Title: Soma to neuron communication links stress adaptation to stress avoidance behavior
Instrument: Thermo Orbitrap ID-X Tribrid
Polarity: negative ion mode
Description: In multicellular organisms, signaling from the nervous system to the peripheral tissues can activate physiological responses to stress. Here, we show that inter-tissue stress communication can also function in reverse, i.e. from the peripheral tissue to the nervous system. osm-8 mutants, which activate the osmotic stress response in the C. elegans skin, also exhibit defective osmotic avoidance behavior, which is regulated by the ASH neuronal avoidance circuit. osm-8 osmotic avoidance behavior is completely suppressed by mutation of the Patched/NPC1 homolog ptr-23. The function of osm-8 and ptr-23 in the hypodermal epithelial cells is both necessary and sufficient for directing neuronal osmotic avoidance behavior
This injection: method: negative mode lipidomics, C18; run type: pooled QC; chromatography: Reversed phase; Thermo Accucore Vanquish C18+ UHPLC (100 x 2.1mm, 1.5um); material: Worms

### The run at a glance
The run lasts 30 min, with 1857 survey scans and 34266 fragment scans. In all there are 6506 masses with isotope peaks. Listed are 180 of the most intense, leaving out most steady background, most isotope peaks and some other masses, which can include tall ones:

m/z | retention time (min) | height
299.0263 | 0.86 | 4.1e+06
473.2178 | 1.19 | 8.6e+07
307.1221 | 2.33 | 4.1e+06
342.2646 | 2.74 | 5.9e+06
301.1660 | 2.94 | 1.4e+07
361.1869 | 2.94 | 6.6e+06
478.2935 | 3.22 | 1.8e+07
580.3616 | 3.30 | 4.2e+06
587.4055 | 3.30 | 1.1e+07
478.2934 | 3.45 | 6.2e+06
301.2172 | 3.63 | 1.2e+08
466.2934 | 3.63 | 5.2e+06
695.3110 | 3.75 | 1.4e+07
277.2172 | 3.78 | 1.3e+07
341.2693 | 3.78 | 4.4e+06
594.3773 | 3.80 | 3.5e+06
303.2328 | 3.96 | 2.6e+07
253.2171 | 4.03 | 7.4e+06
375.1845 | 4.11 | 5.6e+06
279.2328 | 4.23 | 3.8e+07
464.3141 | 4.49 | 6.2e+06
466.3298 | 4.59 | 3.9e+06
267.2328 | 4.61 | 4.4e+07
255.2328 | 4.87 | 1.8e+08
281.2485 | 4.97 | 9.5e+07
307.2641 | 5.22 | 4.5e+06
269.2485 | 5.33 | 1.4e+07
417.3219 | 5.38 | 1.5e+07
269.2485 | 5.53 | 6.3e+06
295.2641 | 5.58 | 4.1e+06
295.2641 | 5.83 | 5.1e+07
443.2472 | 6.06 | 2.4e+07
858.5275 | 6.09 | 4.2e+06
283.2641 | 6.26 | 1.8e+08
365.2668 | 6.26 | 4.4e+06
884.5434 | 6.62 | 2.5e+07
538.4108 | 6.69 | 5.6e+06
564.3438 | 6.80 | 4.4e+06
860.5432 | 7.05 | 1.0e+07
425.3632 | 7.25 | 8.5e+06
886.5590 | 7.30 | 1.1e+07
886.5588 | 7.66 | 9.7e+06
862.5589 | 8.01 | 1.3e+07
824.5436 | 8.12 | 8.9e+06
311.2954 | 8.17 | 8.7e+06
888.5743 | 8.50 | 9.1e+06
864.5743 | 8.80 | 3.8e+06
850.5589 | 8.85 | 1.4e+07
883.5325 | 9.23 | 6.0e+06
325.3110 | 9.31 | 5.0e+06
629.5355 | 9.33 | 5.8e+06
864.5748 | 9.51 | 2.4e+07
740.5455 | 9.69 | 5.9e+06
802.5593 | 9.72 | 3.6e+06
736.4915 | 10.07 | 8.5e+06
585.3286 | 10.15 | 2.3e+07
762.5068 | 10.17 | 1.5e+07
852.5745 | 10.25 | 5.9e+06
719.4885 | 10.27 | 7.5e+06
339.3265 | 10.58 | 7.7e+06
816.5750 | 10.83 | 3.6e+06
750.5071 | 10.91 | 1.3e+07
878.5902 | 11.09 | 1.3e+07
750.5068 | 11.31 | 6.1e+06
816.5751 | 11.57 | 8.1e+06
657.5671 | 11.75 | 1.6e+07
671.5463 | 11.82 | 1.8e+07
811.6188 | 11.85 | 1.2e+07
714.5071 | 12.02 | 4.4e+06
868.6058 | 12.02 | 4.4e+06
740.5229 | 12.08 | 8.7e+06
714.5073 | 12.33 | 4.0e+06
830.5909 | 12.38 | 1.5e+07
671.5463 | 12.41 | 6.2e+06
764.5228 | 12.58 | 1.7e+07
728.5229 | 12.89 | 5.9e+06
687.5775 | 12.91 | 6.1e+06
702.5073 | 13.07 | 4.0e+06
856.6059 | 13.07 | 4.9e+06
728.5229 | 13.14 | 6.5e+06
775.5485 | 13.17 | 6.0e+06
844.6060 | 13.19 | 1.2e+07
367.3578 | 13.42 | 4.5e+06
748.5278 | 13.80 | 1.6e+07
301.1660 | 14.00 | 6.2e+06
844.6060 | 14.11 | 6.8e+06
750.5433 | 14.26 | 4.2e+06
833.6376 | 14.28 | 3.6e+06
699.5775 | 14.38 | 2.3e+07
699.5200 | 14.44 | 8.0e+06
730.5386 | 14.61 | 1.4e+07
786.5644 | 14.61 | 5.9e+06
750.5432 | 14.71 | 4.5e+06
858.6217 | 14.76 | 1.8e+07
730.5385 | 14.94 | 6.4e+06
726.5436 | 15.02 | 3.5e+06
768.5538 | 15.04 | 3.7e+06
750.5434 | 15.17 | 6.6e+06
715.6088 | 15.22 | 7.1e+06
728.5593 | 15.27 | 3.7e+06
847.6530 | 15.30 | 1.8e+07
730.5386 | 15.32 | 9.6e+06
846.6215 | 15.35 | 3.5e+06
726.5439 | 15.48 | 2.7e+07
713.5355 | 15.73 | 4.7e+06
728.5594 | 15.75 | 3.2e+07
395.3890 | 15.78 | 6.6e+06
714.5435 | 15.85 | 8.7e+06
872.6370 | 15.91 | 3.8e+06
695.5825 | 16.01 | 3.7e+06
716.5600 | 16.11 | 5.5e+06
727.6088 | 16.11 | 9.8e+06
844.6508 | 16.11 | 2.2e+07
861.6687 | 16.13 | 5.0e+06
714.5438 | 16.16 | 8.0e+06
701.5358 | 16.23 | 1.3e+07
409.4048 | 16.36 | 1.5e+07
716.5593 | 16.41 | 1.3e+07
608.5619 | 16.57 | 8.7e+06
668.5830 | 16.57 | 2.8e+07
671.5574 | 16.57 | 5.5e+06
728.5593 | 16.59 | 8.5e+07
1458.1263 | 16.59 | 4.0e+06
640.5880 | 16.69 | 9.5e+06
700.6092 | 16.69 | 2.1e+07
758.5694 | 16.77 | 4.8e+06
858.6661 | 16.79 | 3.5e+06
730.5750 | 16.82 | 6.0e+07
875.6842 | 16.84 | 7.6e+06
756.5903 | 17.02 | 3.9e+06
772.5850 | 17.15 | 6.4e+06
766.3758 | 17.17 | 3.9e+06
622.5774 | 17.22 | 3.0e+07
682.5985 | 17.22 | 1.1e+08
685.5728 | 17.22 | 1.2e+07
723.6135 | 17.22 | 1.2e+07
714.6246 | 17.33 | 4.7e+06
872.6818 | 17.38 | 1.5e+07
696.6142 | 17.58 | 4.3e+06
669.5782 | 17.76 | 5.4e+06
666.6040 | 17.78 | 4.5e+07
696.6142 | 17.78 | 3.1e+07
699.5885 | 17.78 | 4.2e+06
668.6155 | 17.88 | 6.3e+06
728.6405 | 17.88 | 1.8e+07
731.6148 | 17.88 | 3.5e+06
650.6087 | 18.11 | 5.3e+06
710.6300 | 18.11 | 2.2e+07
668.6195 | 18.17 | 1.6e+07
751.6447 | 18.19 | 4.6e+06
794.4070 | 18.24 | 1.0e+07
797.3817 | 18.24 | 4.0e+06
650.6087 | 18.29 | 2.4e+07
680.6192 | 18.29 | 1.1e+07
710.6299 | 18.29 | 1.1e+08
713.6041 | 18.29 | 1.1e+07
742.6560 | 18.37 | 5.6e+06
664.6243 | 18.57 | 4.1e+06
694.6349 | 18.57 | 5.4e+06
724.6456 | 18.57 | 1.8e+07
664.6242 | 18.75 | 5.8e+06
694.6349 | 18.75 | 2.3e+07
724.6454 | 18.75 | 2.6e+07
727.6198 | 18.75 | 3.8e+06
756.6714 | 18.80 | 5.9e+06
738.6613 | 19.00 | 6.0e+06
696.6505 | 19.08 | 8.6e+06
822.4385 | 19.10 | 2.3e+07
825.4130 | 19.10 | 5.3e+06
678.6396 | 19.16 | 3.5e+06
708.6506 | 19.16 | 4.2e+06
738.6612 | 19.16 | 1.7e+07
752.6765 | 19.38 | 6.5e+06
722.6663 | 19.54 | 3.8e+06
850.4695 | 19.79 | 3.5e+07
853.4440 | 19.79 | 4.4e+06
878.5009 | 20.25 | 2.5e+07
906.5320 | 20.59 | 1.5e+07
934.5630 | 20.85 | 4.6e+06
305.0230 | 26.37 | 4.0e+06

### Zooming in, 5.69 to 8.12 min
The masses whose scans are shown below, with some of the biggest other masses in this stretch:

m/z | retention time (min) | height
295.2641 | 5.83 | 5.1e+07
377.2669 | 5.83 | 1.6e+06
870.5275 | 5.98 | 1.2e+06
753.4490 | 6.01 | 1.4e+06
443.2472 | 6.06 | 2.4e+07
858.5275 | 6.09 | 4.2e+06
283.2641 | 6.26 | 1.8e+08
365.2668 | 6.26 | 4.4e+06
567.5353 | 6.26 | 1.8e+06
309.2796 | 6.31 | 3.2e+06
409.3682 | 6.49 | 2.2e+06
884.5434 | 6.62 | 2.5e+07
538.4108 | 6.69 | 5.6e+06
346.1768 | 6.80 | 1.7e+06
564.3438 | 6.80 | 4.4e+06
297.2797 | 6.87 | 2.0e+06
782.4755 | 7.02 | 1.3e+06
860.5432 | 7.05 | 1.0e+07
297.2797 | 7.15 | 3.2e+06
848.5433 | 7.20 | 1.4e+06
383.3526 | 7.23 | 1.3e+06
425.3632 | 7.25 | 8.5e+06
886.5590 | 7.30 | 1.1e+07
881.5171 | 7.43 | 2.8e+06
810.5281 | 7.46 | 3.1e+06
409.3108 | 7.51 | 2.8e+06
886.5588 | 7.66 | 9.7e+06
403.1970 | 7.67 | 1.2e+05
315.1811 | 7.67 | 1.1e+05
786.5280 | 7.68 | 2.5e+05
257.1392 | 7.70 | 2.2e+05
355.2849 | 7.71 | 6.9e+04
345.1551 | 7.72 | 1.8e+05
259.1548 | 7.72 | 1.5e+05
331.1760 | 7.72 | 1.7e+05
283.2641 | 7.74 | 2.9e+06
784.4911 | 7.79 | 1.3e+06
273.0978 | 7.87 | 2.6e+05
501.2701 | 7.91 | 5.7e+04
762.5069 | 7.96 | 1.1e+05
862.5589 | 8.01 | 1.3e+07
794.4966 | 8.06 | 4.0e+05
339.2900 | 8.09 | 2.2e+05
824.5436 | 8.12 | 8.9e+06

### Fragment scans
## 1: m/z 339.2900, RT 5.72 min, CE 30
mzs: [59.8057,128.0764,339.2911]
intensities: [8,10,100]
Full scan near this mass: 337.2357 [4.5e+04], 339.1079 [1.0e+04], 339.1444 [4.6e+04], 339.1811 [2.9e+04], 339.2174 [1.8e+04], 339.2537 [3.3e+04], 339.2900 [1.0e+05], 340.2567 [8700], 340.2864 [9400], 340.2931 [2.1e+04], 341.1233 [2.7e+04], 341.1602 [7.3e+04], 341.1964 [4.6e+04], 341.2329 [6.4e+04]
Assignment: Ion formula probably C21H39O3-. This scan alone may not settle the call. The spectrum may be mixed.

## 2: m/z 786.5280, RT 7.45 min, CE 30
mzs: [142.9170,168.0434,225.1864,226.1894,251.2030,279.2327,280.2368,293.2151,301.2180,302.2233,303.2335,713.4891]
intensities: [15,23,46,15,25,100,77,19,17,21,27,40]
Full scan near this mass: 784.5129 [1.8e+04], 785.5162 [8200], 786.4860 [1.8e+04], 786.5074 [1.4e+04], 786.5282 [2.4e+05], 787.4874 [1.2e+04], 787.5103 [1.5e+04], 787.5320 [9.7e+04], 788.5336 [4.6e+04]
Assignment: Ion formula probably C42H77NO10P-. (p = 0.76). Likely class: Glycerophospholipids.
Assigned peaks:
  168.0434 C4H11NO4P-
  225.1864 C14H25O2-
  279.2327 C18H31O2-
  293.2151 C21H27N-•
  301.2180 C20H29O2-
  303.2335 C20H31O2-

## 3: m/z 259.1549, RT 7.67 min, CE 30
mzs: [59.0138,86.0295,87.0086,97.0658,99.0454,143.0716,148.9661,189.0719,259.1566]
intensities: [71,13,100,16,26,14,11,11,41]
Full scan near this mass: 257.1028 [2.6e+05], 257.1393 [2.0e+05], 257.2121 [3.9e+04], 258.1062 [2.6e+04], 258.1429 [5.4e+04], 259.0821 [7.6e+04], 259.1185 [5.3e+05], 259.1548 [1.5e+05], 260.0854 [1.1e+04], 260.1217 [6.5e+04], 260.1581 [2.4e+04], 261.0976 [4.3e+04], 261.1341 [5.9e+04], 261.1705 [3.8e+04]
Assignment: The ion is C13H23O5-. (p = 1.00).
Assigned peaks:
  59.0138 C2H3O2-
  87.0086 C3H3O3- (loss of C10H20O2)
  97.0658 C6H9O- (loss of C7H14O4)
  99.0454 C5H7O2- (loss of C8H16O3)
  143.0716 C7H11O3- (loss of C6H12O2)
  259.1566 C13H23O5- precursor

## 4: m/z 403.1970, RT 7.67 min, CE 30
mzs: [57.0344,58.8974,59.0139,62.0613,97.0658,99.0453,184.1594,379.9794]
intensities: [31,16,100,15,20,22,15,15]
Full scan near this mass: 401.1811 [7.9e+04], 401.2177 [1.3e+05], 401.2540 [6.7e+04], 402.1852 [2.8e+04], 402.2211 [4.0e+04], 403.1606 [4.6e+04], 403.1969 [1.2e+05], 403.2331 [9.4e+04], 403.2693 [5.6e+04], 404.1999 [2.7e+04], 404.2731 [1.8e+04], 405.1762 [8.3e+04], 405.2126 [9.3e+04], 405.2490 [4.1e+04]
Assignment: The ion is C19H31O9-. (p = 1.00).
Assigned peaks:
  57.0344 C3H5O-
  59.0139 C2H3O2-
  97.0658 C6H9O-
  99.0453 C5H7O2-

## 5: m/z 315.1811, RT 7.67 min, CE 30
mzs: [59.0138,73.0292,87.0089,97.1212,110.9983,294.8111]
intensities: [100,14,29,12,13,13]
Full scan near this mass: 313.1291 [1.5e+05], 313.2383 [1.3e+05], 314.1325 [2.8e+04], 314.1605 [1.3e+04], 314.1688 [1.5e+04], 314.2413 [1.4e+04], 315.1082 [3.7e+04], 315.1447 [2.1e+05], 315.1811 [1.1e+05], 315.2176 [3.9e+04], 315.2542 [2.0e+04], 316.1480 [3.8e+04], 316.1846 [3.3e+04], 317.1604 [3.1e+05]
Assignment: The ion is C16H27O6-. (p = 0.99).
Assigned peaks:
  59.0138 C2H3O2-
  73.0292 C3H5O2-
  87.0089 C3H3O3-

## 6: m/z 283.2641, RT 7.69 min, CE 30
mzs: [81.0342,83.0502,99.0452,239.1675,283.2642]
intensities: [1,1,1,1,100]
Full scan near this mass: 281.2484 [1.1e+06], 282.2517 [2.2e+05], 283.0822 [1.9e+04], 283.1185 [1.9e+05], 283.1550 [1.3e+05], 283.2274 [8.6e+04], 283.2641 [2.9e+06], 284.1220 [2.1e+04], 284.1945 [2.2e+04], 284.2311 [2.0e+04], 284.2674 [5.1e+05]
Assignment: Likely formula C18H36O2 ([M-H]-, ion C18H35O2-). (p = 0.97).
Assigned peaks:
  81.0342 C5H5O-
  83.0502 C5H7O-
  99.0452 C5H7O2- (loss of C13H28)
  283.2642 C18H35O2- precursor

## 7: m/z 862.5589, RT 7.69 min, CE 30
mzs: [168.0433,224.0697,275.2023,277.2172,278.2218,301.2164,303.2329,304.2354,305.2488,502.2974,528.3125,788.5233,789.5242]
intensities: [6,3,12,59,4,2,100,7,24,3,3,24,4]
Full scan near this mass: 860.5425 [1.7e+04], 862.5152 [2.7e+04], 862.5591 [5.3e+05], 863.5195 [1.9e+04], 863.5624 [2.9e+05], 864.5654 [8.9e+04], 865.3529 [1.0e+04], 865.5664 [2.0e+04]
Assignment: [M+CH3COO]- of PC 18:3_20:4, C46H78NO8P (rule-based lipid annotation). Chain lengths come from the fragments; sn-positions and double-bond positions are open.
Assigned peaks:
  168.0433 C4H11NO4P-
  275.2023 C18H27O2-
  277.2172 C18H29O2-
  303.2329 C20H31O2-
  305.2488 C20H33O2-
  788.5233 C45H75NO8P- (loss of C3H6O2)

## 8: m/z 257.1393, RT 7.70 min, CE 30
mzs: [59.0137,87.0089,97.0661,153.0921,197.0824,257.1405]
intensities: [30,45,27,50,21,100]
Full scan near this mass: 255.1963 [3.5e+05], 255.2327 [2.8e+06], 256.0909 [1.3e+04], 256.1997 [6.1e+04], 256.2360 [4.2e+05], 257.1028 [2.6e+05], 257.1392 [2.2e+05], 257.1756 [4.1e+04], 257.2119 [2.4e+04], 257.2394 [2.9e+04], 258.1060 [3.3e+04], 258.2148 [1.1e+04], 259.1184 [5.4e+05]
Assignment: The ion is C13H21O5-. (p = 0.97).
Assigned peaks:
  59.0137 C2H3O2- (loss of C11H18O3)
  87.0089 C3H3O3- (loss of C10H18O2)
  97.0661 C6H9O- (loss of C7H12O4)
  153.0921 C9H13O2- (loss of C4H8O3)
  197.0824 C10H13O4- (loss of C3H8O)
  257.1405 C13H21O5- precursor

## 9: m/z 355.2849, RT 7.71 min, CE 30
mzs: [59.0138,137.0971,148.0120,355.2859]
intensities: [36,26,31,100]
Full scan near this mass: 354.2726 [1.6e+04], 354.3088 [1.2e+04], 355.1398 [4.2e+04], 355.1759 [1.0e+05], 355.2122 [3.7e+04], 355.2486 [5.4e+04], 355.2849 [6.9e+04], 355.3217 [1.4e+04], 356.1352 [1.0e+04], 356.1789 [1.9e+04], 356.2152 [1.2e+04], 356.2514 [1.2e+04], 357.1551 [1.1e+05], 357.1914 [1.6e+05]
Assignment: The ion is C21H39O4-. (p = 0.98).
Assigned peaks:
  59.0138 C2H3O2-
  137.0971 C9H13O-
  355.2859 C21H39O4- precursor

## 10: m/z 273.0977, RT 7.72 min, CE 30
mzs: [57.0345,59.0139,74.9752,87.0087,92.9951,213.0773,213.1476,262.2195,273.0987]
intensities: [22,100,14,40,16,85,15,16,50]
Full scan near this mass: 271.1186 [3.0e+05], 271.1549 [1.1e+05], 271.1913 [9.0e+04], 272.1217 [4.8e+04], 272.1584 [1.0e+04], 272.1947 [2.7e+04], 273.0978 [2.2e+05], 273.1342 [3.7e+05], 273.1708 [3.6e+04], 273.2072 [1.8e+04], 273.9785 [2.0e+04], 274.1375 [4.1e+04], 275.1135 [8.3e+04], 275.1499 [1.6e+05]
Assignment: The ion is C12H17O7-. (p = 0.99).
Assigned peaks:
  57.0345 C3H5O-
  59.0139 C2H3O2-
  87.0087 C3H3O3- (loss of C9H14O4)
  213.0773 C10H13O5- (loss of C2H4O2)
  273.0987 C12H17O7- precursor

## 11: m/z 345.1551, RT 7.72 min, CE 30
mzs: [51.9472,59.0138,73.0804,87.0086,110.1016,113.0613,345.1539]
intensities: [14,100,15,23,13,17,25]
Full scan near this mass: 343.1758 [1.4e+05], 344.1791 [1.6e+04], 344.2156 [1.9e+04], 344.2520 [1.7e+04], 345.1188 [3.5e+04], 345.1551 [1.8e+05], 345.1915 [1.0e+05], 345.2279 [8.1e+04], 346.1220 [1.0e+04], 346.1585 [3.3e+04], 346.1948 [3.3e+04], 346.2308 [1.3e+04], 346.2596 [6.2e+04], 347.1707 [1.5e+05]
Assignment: The ion is C16H25O8-. (p = 0.97).
Assigned peaks:
  59.0138 C2H3O2-
  87.0086 C3H3O3-
  113.0613 C6H9O2-
  345.1539 C16H25O8- precursor

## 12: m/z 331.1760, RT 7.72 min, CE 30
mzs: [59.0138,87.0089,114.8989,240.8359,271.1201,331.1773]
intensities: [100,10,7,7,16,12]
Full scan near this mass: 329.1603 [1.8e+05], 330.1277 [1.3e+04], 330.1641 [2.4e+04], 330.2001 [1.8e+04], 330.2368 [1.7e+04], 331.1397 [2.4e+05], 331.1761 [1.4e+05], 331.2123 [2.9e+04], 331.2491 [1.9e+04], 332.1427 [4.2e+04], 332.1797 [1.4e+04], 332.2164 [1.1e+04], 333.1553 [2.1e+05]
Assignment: The ion is C16H27O7-. (p = 0.98).
Assigned peaks:
  59.0138 C2H3O2-
  87.0089 C3H3O3-
  331.1773 C16H27O7- precursor

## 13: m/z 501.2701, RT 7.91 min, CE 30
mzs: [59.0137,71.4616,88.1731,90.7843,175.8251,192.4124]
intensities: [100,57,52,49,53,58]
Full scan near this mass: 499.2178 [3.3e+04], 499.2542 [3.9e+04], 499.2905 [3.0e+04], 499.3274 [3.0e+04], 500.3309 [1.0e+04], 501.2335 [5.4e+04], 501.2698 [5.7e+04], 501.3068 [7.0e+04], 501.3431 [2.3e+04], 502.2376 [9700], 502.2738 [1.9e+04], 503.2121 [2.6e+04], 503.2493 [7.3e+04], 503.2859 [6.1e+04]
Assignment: Ion formula probably C25H41O10-. This ion alone may not settle the call. Much of the strong signal is not assigned to this ion. The spectrum may be mixed.

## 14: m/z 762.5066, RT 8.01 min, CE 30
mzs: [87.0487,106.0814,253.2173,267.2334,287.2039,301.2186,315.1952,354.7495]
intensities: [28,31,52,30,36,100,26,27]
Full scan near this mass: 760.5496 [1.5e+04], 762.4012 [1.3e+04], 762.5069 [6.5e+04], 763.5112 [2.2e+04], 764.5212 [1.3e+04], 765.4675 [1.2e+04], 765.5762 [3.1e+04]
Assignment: Ion formula probably C43H73NO8P-.

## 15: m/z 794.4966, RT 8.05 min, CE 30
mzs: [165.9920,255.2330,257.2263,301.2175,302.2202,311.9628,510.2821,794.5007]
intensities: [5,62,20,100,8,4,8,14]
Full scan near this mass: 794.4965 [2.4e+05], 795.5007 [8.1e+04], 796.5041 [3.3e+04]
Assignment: Ion formula probably C43H73NO10P-. (p = 0.83). Likely class: Glycerophospholipids.
Assigned peaks:
  165.9920 C3H5NO5P-
  255.2330 C16H31O2-
  301.2175 C20H29O2-
  510.2821 C23H45NO9P-
  794.5007 C43H73NO10P- precursor

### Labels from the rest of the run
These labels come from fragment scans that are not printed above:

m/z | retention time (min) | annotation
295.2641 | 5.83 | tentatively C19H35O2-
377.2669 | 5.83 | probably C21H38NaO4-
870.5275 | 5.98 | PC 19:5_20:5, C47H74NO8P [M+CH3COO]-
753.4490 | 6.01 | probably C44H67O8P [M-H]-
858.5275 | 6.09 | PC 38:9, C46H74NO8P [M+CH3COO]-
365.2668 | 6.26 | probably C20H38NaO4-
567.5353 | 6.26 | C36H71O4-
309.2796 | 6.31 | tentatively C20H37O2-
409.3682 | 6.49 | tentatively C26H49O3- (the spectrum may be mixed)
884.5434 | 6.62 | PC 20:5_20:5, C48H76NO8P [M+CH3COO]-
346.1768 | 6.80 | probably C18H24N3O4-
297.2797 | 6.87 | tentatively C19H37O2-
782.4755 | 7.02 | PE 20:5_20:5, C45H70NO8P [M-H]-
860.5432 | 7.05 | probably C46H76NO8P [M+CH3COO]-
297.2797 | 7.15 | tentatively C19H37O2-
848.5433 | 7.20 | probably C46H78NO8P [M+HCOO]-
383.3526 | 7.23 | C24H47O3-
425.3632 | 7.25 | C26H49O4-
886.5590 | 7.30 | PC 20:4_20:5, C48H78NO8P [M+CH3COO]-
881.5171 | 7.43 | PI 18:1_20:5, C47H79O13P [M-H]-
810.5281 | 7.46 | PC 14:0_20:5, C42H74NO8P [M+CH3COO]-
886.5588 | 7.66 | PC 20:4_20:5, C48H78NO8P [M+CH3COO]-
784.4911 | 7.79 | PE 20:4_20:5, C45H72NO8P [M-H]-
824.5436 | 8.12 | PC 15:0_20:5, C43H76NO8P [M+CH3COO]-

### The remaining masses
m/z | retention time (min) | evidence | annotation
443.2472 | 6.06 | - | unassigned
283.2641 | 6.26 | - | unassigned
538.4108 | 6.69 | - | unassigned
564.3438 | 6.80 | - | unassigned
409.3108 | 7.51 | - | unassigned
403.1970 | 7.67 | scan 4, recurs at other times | C19H31O9- (perhaps background, or a peak's tail)
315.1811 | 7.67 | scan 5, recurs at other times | C16H27O6- (perhaps background, or a peak's tail)
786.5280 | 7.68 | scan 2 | tentatively C42H77NO10P-
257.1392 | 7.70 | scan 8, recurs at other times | C13H21O5- (perhaps background, or a peak's tail)
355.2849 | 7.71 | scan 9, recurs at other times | C21H39O4- (perhaps background, or a peak's tail)
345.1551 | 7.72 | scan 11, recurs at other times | C16H25O8- (perhaps background, or a peak's tail)
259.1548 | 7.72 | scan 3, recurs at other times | C13H23O5- (perhaps background, or a peak's tail)
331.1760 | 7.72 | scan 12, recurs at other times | C16H27O7- (perhaps background, or a peak's tail)
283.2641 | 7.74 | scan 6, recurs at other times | probably C18H36O2 [M-H]- (perhaps background, or a peak's tail)
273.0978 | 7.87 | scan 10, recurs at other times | C12H17O7- (perhaps background, or a peak's tail)
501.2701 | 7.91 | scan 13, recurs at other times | tentatively C25H41O10- (the spectrum may be mixed) (perhaps background, or a peak's tail)
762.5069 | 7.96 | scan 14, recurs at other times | tentatively C43H73NO8P- (perhaps background, or a peak's tail)
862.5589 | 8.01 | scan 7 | PC 18:3_20:4, C46H78NO8P [M+CH3COO]-
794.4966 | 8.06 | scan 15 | tentatively C43H73NO10P-
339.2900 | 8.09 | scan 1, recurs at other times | tentatively C21H39O3- (the spectrum may be mixed) (perhaps background, or a peak's tail)